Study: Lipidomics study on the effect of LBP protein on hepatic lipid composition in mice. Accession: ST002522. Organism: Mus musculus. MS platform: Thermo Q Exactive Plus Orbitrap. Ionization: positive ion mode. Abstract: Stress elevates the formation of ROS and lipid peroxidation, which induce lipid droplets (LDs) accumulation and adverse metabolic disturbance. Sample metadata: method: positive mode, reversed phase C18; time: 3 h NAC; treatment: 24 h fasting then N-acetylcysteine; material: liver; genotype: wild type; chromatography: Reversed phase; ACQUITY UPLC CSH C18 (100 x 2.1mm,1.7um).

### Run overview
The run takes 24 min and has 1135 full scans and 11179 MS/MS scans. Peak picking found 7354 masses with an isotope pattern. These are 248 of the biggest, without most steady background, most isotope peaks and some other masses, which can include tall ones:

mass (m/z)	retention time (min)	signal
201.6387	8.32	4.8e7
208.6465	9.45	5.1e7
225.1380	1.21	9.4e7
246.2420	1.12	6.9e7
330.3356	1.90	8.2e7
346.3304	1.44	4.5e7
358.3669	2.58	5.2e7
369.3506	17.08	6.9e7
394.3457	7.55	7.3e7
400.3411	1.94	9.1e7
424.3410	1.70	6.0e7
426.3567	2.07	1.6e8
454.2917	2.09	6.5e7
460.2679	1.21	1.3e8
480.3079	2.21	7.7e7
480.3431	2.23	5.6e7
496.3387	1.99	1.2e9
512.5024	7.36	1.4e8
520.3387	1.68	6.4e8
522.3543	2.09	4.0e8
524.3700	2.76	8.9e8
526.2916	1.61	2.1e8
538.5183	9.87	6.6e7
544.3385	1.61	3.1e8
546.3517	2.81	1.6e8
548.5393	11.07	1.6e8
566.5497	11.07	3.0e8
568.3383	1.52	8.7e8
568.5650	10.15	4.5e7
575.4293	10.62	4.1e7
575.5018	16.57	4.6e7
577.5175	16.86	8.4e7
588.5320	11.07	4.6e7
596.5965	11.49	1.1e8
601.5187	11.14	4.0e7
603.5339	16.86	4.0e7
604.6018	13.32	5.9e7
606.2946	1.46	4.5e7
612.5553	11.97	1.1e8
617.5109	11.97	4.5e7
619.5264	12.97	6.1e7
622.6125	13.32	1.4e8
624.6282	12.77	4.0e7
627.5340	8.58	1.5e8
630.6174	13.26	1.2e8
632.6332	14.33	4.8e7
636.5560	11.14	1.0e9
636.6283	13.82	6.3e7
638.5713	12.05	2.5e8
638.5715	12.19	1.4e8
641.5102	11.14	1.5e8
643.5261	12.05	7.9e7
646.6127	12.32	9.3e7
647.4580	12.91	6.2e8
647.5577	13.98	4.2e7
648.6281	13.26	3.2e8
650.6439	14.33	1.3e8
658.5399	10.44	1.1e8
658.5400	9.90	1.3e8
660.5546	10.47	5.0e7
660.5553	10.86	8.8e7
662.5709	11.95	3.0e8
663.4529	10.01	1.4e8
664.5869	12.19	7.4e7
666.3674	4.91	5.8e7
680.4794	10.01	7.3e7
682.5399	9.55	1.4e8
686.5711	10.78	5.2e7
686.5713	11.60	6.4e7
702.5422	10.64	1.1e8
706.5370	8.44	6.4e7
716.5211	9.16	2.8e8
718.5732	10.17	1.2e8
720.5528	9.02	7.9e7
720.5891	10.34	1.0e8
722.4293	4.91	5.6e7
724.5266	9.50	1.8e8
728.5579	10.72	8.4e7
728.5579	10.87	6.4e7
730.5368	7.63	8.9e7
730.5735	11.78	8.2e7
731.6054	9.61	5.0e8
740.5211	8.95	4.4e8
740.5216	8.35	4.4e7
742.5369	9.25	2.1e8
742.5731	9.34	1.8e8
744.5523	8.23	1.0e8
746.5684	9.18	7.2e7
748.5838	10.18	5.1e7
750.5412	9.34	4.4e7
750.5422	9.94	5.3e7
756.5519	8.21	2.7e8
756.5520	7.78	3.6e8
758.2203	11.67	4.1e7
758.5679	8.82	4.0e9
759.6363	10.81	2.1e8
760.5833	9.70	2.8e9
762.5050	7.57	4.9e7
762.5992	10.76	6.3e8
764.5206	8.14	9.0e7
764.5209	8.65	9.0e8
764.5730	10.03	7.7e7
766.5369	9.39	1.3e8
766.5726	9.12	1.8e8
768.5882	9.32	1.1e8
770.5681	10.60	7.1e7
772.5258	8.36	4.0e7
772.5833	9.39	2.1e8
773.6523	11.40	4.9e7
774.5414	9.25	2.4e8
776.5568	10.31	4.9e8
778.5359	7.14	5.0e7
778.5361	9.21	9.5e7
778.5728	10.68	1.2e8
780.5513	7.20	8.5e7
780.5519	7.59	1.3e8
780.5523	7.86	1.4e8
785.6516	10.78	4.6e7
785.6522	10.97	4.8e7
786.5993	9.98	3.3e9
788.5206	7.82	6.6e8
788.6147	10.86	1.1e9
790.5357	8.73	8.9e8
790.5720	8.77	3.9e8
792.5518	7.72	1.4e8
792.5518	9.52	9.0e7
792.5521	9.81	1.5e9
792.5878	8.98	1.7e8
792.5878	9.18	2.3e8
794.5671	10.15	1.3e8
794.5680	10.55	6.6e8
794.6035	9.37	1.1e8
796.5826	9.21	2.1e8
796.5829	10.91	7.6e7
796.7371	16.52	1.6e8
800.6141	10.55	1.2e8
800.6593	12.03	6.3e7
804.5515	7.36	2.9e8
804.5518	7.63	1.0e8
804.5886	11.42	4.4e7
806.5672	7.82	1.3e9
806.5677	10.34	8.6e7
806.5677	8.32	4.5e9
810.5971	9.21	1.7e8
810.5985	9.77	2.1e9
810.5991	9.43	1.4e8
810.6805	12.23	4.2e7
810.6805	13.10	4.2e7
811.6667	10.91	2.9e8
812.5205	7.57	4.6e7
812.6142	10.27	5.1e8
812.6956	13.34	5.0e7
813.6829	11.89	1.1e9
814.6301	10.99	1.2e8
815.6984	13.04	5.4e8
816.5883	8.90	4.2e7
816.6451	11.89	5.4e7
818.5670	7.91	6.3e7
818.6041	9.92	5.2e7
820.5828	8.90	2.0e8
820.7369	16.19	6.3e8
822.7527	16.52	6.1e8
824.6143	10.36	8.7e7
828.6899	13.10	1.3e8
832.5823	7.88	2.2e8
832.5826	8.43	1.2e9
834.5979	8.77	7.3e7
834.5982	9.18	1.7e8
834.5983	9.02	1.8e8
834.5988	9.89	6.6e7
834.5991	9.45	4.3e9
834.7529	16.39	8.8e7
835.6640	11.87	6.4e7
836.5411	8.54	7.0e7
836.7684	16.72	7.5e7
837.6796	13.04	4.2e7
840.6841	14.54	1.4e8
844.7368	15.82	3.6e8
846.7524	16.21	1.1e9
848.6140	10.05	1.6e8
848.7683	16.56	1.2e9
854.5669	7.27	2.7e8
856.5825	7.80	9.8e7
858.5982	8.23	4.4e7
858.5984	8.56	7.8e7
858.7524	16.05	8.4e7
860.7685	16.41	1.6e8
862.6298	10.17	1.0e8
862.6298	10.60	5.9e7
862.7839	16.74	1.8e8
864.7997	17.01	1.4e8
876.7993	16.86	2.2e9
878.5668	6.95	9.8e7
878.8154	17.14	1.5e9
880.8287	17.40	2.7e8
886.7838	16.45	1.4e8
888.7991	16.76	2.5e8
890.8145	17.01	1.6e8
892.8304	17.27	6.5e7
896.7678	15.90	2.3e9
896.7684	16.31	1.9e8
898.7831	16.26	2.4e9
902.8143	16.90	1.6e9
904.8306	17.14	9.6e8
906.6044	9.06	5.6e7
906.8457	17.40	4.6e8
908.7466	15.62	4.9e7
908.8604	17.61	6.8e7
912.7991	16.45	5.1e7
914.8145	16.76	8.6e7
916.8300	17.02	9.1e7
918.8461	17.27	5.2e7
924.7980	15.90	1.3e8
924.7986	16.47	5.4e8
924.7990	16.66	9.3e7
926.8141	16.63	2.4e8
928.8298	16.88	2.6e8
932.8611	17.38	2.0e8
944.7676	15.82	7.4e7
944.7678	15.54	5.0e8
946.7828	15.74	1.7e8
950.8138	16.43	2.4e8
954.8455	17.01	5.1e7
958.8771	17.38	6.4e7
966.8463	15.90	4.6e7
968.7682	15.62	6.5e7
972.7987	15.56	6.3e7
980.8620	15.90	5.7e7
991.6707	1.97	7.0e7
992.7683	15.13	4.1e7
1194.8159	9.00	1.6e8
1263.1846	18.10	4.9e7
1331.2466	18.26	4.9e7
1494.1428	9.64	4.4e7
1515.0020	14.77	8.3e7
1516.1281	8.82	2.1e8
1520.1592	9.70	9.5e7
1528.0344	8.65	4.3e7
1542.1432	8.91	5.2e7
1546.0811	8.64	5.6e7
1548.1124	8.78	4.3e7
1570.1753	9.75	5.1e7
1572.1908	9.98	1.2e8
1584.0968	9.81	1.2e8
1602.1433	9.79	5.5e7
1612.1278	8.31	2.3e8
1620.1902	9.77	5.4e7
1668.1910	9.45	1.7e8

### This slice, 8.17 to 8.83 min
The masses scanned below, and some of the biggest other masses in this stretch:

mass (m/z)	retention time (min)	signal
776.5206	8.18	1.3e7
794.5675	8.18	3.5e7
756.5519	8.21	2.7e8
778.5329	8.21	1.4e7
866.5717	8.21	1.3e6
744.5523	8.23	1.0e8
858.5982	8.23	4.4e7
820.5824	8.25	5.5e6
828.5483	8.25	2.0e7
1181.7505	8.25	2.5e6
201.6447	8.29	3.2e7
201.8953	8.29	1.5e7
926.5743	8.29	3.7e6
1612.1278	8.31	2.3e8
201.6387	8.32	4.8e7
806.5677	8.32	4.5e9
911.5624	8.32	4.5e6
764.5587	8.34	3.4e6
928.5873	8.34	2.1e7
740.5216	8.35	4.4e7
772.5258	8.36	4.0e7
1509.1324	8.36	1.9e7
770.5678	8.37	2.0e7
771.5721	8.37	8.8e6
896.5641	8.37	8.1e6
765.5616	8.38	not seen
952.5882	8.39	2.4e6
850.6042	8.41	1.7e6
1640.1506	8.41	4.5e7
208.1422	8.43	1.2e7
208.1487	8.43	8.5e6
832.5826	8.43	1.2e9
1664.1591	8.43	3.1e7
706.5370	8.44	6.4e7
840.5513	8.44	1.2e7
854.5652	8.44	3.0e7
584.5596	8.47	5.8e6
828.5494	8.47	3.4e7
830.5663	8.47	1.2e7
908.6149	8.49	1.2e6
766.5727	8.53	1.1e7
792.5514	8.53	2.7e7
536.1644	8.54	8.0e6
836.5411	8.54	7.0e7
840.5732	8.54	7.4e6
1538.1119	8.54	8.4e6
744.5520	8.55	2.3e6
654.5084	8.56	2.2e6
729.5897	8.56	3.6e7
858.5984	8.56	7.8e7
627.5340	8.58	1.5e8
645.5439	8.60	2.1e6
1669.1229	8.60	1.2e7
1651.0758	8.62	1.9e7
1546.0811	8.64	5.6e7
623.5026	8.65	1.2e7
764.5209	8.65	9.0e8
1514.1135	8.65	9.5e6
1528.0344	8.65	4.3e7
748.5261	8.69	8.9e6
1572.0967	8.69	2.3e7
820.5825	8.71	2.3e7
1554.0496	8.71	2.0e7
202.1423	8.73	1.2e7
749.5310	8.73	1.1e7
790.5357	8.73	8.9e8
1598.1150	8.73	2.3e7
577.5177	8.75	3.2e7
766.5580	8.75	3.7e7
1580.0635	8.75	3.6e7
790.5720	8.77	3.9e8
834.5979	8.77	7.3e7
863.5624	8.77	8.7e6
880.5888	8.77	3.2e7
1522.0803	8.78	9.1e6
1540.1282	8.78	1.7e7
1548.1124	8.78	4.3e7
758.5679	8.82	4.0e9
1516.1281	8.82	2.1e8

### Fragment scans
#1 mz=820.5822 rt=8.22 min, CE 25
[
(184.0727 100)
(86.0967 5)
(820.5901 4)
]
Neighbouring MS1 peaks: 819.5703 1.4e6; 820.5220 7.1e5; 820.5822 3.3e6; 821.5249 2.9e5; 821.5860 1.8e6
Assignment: The ion is C47H83NO8P+. Likely class: Glycerophospholipids.
Assigned peaks:
820.5901 C47H83NO8P+ precursor
184.0727 C5H15NO4P+
86.0967 C5H12N+

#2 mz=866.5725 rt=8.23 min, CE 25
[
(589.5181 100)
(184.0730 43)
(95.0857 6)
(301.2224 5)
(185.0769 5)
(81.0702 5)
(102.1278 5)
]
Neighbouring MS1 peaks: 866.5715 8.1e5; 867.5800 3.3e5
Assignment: Formula only (level 4): ion C44H85NO13P+; adduct uncertain.
Assigned peaks:
589.5181 C38H69O4+
184.0730 C5H15NO4P+
102.1278 C6H16N+
95.0857 C7H11+
81.0702 C6H9+

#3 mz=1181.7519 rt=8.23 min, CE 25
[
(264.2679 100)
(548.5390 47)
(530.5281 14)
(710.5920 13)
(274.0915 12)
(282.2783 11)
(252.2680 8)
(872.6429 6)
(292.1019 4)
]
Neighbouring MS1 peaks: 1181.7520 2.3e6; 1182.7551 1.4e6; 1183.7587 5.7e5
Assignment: Likely formula C59H108N2O21 ([M+H]+, ion C59H109N2O21+). Likely class: Sphingolipids.
Candidates for C59H108N2O21 [M+H]+, with the chance of each:
GM3 d18:1/18:0, CCCCCCCCCCCCCC=CC(O)C(COC1OC(CO)C(OC2OC(CO)C(O)C(OC3(C(=O)O)CC(O)C(NC(C)=O)C(C(O)C(O)CO)O3)C2O)C(O)C1O)NC(=O)CCCCCCCCCCCCCCCCC: 0.49
CCCCCCCCCCCCCC=CC(O)C(COC1OC(CO)C(OC2OC(COC3(C(=O)O)CC(O)C(NC(C)=O)C(C(O)C(O)CO)O3)C(O)C(O)C2O)C(O)C1O)NC(=O)CCCCCCCCCCCCCCCCC: 0.08
CCCCCCCCCCCCCC=CC(O)C(COC1OC(CO)C(OC2OC(CO)C(O)C(OC3C(C(=O)O)OC(C(O)C(O)CO)C(NC(C)=O)C3O)C2O)C(O)C1O)NC(=O)CCCCCCCCCCCCCCCCC: 0.04
other: 0.39
Assigned peaks:
710.5920 C42H80NO7+
292.1019 C11H18NO8+
274.0915 C11H16NO7+
264.2679 C18H34N+
252.2680 C17H34N+

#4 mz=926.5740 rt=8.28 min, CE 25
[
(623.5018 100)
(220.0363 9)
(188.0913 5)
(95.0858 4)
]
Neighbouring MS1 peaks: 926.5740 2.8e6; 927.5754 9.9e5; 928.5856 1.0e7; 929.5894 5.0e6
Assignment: The ion is C49H85NO13P+. Likely class: Glycerophospholipids.
Assigned peaks:
220.0363 C7H11NO5P+
188.0913 C8H14NO4+
95.0858 C7H11+

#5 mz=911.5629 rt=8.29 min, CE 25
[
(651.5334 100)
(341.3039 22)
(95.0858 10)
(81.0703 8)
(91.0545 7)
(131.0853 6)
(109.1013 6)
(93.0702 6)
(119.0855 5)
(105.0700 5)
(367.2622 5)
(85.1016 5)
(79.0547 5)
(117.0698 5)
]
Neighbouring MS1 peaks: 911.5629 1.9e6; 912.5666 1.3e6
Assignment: [M+H]+ of PI 40:6, C49H83O13P.
Assigned peaks:
131.0853 C10H11+
119.0855 C9H11+
117.0698 C9H9+
109.1013 C8H13+
105.0700 C8H9+
95.0858 C7H11+
93.0702 C7H9+
91.0545 C7H7+
85.1016 C6H13+
81.0703 C6H9+
79.0547 C6H7+

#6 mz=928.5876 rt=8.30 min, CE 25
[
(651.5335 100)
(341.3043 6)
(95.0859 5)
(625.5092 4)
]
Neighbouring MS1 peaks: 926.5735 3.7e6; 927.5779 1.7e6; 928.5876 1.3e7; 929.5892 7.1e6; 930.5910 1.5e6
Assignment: Appears at about the same time as scan 5, and the two masses fit one molecule, C49H83O13P, as [M+H]+ there and [M+NH4]+ here. [M+NH4]+ of PI 40:6, C49H83O13P (rule-based lipid annotation).
Assigned peaks:
341.3043 C21H41O3+
95.0859 C7H11+

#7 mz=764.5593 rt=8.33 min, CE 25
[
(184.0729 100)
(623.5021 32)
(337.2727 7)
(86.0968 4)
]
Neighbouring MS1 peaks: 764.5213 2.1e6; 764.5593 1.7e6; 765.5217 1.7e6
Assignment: Likely formula C44H78NO7P ([M+H]+, ion C44H79NO7P+). Likely class: Glycerophospholipids.
Assigned peaks:
184.0729 C5H15NO4P+
86.0968 C5H12N+

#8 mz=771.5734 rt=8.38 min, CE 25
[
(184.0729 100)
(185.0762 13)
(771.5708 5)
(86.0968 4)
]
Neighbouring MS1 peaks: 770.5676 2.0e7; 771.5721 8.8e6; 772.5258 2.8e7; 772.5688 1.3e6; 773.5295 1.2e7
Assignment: The ion is C43H81NO8P+. Likely class: Glycerophospholipids. What was isolated is the M+1 isotope of that ion.

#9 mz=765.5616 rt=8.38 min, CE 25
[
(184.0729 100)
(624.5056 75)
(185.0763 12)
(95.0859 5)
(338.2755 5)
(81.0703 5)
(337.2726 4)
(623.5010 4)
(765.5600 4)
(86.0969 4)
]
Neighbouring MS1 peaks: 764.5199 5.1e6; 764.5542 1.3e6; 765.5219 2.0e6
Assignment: Probably PC O-36:6, C44H78NO7P, as [M+H]+. What was isolated is the M+1 isotope of that ion.

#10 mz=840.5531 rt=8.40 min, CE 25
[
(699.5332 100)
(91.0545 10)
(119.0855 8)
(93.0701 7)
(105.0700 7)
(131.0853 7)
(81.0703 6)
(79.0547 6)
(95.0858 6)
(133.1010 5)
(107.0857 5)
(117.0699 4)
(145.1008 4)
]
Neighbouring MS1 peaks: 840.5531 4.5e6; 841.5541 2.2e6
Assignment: [M+H]+ of PE 44:10, C49H78NO8P (rule-based lipid annotation).
Assigned peaks:
145.1008 C11H13+
133.1010 C10H13+
131.0853 C10H11+
119.0855 C9H11+
117.0699 C9H9+
107.0857 C8H11+
105.0700 C8H9+
95.0858 C7H11+
93.0701 C7H9+
91.0545 C7H7+
81.0703 C6H9+
79.0547 C6H7+

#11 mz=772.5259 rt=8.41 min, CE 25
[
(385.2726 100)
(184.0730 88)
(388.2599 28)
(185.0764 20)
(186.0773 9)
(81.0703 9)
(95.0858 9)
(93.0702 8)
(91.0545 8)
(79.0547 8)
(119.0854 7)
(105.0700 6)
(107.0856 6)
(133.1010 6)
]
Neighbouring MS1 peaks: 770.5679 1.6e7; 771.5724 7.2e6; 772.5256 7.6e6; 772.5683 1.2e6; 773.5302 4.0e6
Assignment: The ion is C45H75NO7P+. Likely class: Glycerophospholipids.
Assigned peaks:
388.2599 C24H36O4+•
385.2726 C18H42O6P+
184.0730 C5H15NO4P+
133.1010 C10H13+
119.0854 C9H11+
107.0856 C8H11+
105.0700 C8H9+
95.0858 C7H11+
93.0702 C7H9+
91.0545 C7H7+
81.0703 C6H9+
79.0547 C6H7+

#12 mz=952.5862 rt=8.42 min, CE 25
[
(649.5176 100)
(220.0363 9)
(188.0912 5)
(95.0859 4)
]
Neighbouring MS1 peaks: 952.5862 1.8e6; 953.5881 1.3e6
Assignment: The ion is C51H87NO13P+. Likely class: Glycerophospholipids.
Assigned peaks:
220.0363 C7H11NO5P+
188.0912 C8H14NO4+
95.0859 C7H11+

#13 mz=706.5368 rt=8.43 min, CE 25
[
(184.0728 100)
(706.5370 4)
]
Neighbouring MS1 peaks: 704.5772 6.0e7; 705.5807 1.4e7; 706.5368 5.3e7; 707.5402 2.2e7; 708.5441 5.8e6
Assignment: [M+H]+ of PC 30:0, C38H76NO8P.
Assigned peaks:
706.5370 C38H77NO8P+ precursor
184.0728 C5H15NO4P+

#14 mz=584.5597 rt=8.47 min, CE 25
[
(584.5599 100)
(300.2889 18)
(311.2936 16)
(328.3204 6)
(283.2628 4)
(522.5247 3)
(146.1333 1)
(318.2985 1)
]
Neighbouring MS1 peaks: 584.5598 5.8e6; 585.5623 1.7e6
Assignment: Best ion formula, uncertain: C36H74NO4+.
Assigned peaks:
584.5599 C36H74NO4+ precursor
522.5247 C34H68NO2+ loss of C2H6O2
328.3204 C20H42NO2+
311.2936 C20H39O2+
300.2889 C18H38NO2+
283.2628 C18H35O2+

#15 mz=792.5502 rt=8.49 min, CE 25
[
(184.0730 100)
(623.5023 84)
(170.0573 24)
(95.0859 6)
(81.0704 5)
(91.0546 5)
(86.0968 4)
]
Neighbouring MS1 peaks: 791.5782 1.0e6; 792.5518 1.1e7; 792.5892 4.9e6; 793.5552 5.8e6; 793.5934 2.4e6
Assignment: The ion is C45H79NO8P+. Likely class: Glycerophospholipids.
Assigned peaks:
184.0730 C5H15NO4P+
170.0573 C4H13NO4P+
95.0859 C7H11+
91.0546 C7H7+
86.0968 C5H12N+
81.0704 C6H9+

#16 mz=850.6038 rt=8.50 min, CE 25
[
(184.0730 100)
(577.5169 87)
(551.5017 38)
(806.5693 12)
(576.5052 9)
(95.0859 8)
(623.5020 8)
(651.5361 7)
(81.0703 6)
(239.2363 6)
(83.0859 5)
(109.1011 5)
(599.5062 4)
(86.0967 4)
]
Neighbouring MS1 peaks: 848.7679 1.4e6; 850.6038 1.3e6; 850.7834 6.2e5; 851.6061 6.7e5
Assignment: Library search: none. Formula: undetermined. Small ions: 95.0859 C7H11+, 83.0859 C6H11+, 81.0703 C6H9+.

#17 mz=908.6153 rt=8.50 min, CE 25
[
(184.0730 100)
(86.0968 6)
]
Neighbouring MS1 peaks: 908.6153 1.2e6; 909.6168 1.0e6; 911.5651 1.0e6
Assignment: Tentatively the lipid PC 46:11 (C54H86NO8P, [M+H]+).
Assigned peaks:
184.0730 C5H15NO4P+
86.0968 C5H12N+

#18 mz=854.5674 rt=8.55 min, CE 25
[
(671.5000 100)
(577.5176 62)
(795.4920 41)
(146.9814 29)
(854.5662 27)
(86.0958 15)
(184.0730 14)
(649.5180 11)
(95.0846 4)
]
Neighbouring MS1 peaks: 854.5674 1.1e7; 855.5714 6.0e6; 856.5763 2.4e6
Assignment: [M+Na]+ of PC 40:7, C48H82NO8P. This ion alone may not settle the call.
Assigned peaks:
854.5662 C48H82NNaO8P+ precursor
795.4920 C45H73NaO8P+ loss of C3H9N
146.9814 C2H5NaO4P+
86.0958 C5H12N+

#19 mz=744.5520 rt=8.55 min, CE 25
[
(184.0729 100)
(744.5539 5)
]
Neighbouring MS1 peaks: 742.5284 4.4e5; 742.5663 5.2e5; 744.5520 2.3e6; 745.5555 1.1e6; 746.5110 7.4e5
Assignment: Likely formula C41H78NO8P ([M+H]+, ion C41H79NO8P+). Likely class: Glycerophospholipids.
Assigned peaks:
744.5539 C41H79NO8P+ precursor
184.0729 C5H15NO4P+

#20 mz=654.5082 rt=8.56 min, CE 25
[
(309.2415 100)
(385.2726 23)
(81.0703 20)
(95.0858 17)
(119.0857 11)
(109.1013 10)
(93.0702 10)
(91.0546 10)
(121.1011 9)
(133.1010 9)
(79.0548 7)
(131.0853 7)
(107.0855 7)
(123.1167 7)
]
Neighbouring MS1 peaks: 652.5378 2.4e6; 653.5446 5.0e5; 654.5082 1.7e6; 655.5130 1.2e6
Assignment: Level 3: DG 16:2_22:6 | C41H64O5 | [M+NH4]+.
Assigned peaks:
133.1010 C10H13+
131.0853 C10H11+
123.1167 C9H15+
121.1011 C9H13+
119.0857 C9H11+
109.1013 C8H13+
107.0855 C8H11+
95.0858 C7H11+
93.0702 C7H9+
91.0546 C7H7+
81.0703 C6H9+
79.0548 C6H7+

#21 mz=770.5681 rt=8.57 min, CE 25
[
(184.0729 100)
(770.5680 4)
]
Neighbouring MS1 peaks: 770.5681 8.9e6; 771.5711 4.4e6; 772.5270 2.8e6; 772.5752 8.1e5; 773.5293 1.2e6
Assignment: The ion is C43H81NO8P+. Likely class: Glycerophospholipids.
Assigned peaks:
770.5680 C43H81NO8P+ precursor
184.0729 C5H15NO4P+

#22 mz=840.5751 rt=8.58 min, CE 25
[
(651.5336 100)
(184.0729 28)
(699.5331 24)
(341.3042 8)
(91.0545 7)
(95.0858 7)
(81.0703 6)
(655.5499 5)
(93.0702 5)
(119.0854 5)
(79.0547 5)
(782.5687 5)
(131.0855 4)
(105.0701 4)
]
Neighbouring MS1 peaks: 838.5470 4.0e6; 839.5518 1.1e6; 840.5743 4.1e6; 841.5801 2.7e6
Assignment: Best ion formula, uncertain: C46H83NO10P+. Likely class: Glycerophospholipids.
Assigned peaks:
782.5687 C44H81NO8P+ loss of C2H2O2
699.5331 C40H76O7P+
655.5499 C39H75O7+
341.3042 C21H41O3+
184.0729 C5H15NO4P+
131.0855 C10H11+
119.0854 C9H11+
105.0701 C8H9+
95.0858 C7H11+
93.0702 C7H9+
91.0545 C7H7+
81.0703 C6H9+
79.0547 C6H7+

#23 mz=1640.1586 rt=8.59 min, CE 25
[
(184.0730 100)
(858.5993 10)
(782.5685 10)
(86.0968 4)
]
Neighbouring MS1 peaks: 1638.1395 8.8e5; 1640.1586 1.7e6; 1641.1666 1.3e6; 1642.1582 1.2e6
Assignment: Best ion formula, uncertain: C94H165N2O16P2+.
Assigned peaks:
184.0730 C5H15NO4P+
86.0968 C5H12N+

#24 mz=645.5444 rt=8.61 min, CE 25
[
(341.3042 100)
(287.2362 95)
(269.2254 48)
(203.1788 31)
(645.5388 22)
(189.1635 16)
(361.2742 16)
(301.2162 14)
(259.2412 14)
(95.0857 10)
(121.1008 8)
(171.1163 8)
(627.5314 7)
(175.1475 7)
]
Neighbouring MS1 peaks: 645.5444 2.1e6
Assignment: Likely formula C41H72O5 ([M+H]+, ion C41H73O5+).
Assigned peaks:
645.5388 C41H73O5+ precursor
361.2742 C23H37O3+
341.3042 C21H41O3+
301.2162 C20H29O2+
287.2362 C20H31O+
203.1788 C15H23+
189.1635 C14H21+
175.1475 C13H19+
171.1163 C13H15+
121.1008 C9H13+
95.0857 C7H11+

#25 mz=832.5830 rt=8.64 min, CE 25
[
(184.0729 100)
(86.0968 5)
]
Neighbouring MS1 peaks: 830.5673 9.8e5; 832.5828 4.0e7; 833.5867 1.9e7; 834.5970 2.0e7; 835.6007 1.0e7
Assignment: Comes out with scan 18, and together they fit one molecule, C48H82NO8P, as [M+Na]+ there and [M+H]+ here. So this ion is probably C48H83NO8P+.
Assigned peaks:
184.0729 C5H15NO4P+
86.0968 C5H12N+

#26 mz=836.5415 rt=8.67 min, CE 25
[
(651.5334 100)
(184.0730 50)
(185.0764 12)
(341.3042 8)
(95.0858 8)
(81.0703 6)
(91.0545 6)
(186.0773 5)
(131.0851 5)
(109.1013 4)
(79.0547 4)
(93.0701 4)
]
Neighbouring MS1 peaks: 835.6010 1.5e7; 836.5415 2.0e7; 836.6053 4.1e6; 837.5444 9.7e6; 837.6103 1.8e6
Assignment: phosphatidylserine; PS 40:6; C46H78NO10P; [M+H]+.
Assigned peaks:
341.3042 C21H41O3+
131.0851 C10H11+
109.1013 C8H13+
95.0858 C7H11+
93.0701 C7H9+
91.0545 C7H7+
81.0703 C6H9+
79.0547 C6H7+

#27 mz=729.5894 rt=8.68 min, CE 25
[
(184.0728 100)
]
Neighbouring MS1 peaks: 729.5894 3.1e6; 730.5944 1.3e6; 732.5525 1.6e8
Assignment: [M+H]+ of SM 36:2;O2, C41H81N2O6P.
Assigned peaks:
184.0728 C5H15NO4P+

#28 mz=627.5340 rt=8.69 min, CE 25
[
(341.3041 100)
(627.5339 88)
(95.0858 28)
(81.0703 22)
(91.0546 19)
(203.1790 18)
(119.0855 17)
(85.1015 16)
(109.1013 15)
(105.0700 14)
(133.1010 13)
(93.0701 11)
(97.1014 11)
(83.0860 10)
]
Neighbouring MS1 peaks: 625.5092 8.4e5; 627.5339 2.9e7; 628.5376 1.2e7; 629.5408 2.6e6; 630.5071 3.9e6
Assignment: Appears at about the same time as scan 24, and the two masses fit one molecule, C41H72O5, as [M+H]+ there and [M+H-H2O]+ here. The ion is then C41H71O4+.
Assigned peaks:
627.5339 C41H71O4+ precursor
341.3041 C21H41O3+
203.1790 C15H23+
133.1010 C10H13+
119.0855 C9H11+
109.1013 C8H13+
105.0700 C8H9+
97.1014 C7H13+
95.0858 C7H11+
93.0701 C7H9+
91.0546 C7H7+
85.1015 C6H13+
83.0860 C6H11+
81.0703 C6H9+

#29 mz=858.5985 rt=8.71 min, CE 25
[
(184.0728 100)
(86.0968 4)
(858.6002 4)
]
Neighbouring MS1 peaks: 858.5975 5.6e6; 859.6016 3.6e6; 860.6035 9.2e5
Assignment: Likely formula C50H84NO8P ([M+H]+, ion C50H85NO8P+). Likely class: Glycerophospholipids.
Assigned peaks:
858.6002 C50H85NO8P+ precursor
184.0728 C5H15NO4P+
86.0968 C5H12N+

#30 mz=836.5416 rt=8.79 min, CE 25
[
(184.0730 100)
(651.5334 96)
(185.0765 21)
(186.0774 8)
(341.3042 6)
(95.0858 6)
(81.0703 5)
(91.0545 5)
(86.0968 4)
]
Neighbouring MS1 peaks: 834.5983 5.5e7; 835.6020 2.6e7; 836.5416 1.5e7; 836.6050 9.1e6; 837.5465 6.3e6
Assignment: [M+H]+ of PS 40:6, C46H78NO10P (rule-based lipid annotation).
Assigned peaks:
341.3042 C21H41O3+
95.0858 C7H11+
91.0545 C7H7+
81.0703 C6H9+

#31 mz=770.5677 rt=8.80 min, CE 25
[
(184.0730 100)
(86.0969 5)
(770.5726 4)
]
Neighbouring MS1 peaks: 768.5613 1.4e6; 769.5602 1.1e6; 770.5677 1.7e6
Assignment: Likely formula C43H80NO8P ([M+H]+, ion C43H81NO8P+). Likely class: Glycerophospholipids.
Assigned peaks:
770.5726 C43H81NO8P+ precursor
184.0730 C5H15NO4P+
86.0969 C5H12N+

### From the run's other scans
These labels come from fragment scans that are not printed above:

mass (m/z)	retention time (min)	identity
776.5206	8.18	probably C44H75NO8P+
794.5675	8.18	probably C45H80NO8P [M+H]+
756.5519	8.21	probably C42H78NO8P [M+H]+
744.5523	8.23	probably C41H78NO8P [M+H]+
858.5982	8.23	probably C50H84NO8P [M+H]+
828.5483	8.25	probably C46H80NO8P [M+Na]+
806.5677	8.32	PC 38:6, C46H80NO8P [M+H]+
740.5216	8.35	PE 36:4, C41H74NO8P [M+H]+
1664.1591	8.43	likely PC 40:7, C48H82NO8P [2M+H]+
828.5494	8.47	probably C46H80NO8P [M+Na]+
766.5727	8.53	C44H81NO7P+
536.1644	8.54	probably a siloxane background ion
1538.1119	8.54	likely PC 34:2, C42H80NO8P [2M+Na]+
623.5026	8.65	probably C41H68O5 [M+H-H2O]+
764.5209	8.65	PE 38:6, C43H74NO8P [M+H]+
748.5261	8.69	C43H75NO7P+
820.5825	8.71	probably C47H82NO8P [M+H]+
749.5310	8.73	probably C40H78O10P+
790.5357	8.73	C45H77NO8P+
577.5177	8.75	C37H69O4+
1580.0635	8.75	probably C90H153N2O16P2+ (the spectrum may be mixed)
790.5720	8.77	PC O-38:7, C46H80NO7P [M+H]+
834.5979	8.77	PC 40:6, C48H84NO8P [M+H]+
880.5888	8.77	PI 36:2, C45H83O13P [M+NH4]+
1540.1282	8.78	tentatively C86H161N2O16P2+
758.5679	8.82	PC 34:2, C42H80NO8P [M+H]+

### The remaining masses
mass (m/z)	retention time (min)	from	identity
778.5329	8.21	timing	probably [M+Na]+ of the molecule that gives 756.5519 (C42H78NO8P)
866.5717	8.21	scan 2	C44H85NO13P+
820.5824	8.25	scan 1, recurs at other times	C47H83NO8P+ (perhaps background, or a peak's tail)
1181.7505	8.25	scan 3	probably C59H108N2O21 [M+H]+
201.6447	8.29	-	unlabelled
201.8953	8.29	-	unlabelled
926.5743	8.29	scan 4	C49H85NO13P+
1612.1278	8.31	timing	probably [2M+H]+ of the molecule that gives 806.5677 (PC 38:6)
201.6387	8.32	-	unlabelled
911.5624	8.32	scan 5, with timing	probably [M+H]+ of the molecule that gives 928.5873 (PI 40:6)
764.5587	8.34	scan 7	probably C44H78NO7P [M+H]+
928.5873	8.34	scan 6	PI 40:6, C49H83O13P [M+NH4]+
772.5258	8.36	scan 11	C45H75NO7P+
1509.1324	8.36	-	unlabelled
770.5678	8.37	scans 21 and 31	probably C43H80NO8P [M+H]+
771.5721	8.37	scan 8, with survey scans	probably an isotope peak of 770.5678
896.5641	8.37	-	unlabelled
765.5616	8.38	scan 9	perhaps an isotope peak of C44H79NO7P+ (not in the survey scan, so doubtful)
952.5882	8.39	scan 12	C51H87NO13P+
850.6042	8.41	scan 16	unlabelled
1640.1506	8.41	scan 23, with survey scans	probably an isotope peak of 1638.1432, and not the ion that its scan alone suggests
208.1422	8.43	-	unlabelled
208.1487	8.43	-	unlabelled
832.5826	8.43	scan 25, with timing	probably [M+H]+ of the molecule that gives 854.5652 (likely PC 40:7)
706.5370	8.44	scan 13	PC 30:0, C38H76NO8P [M+H]+
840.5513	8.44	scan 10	PE 44:10, C49H78NO8P [M+H]+
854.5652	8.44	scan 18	likely PC 40:7, C48H82NO8P [M+Na]+
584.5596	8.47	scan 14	tentatively C36H74NO4+
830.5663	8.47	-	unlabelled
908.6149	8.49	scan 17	tentatively PC 46:11, C54H86NO8P [M+H]+
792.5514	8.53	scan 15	C45H79NO8P+
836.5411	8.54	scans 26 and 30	PS 40:6, C46H78NO10P [M+H]+
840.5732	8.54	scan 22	tentatively C46H83NO10P+
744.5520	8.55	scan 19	probably C41H78NO8P [M+H]+
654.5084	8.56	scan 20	DG 16:2_22:6, C41H64O5 [M+NH4]+
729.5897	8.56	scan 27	SM 36:2;O2, C41H81N2O6P [M+H]+
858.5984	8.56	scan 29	probably C50H84NO8P [M+H]+
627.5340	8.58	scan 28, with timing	probably [M+H-H2O]+ of the molecule that gives 645.5439 (C41H72O5)
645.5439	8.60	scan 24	probably C41H72O5 [M+H]+
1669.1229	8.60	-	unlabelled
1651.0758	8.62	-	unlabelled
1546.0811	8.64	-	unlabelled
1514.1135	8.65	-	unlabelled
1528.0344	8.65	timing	probably [2M+H]+ of the molecule that gives 764.5209 (PE 38:6)
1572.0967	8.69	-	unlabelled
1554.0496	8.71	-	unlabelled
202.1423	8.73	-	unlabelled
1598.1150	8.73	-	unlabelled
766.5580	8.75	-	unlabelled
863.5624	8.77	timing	probably [M+H]+ of the molecule that gives 880.5888 (PI 36:2)
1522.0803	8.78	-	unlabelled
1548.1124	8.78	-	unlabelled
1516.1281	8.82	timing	probably [2M+H]+ of the molecule that gives 758.5679 (PC 34:2)

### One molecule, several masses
- At 8.21 min, 2 masses probably come from one molecule, C42H78NO8P: 756.5519 [M+H]+ and 778.5329 [M+Na]+.
- At 8.32 min, 2 masses probably come from one molecule, PC 38:6 (C46H80NO8P): 806.5677 [M+H]+ and 1612.1278 [2M+H]+.
- At 8.34 min, 2 masses probably come from one molecule, PI 40:6 (C49H83O13P): 928.5873 [M+NH4]+ and 911.5624 [M+H]+.
- At 8.44 min, 2 masses probably come from one molecule, likely PC 40:7 (C48H82NO8P): 854.5652 [M+Na]+ and 832.5826 [M+H]+.
- At 8.60 min, 2 masses probably come from one molecule, C41H72O5: 645.5439 [M+H]+ and 627.5340 [M+H-H2O]+.
- At 8.65 min, 2 masses probably come from one molecule, PE 38:6 (C43H74NO8P): 764.5209 [M+H]+ and 1528.0344 [2M+H]+.
- At 8.77 min, 2 masses probably come from one molecule, PI 36:2 (C45H83O13P): 880.5888 [M+NH4]+ and 863.5624 [M+H]+.
- At 8.82 min, 2 masses probably come from one molecule, PC 34:2 (C42H80NO8P): 758.5679 [M+H]+ and 1516.1281 [2M+H]+.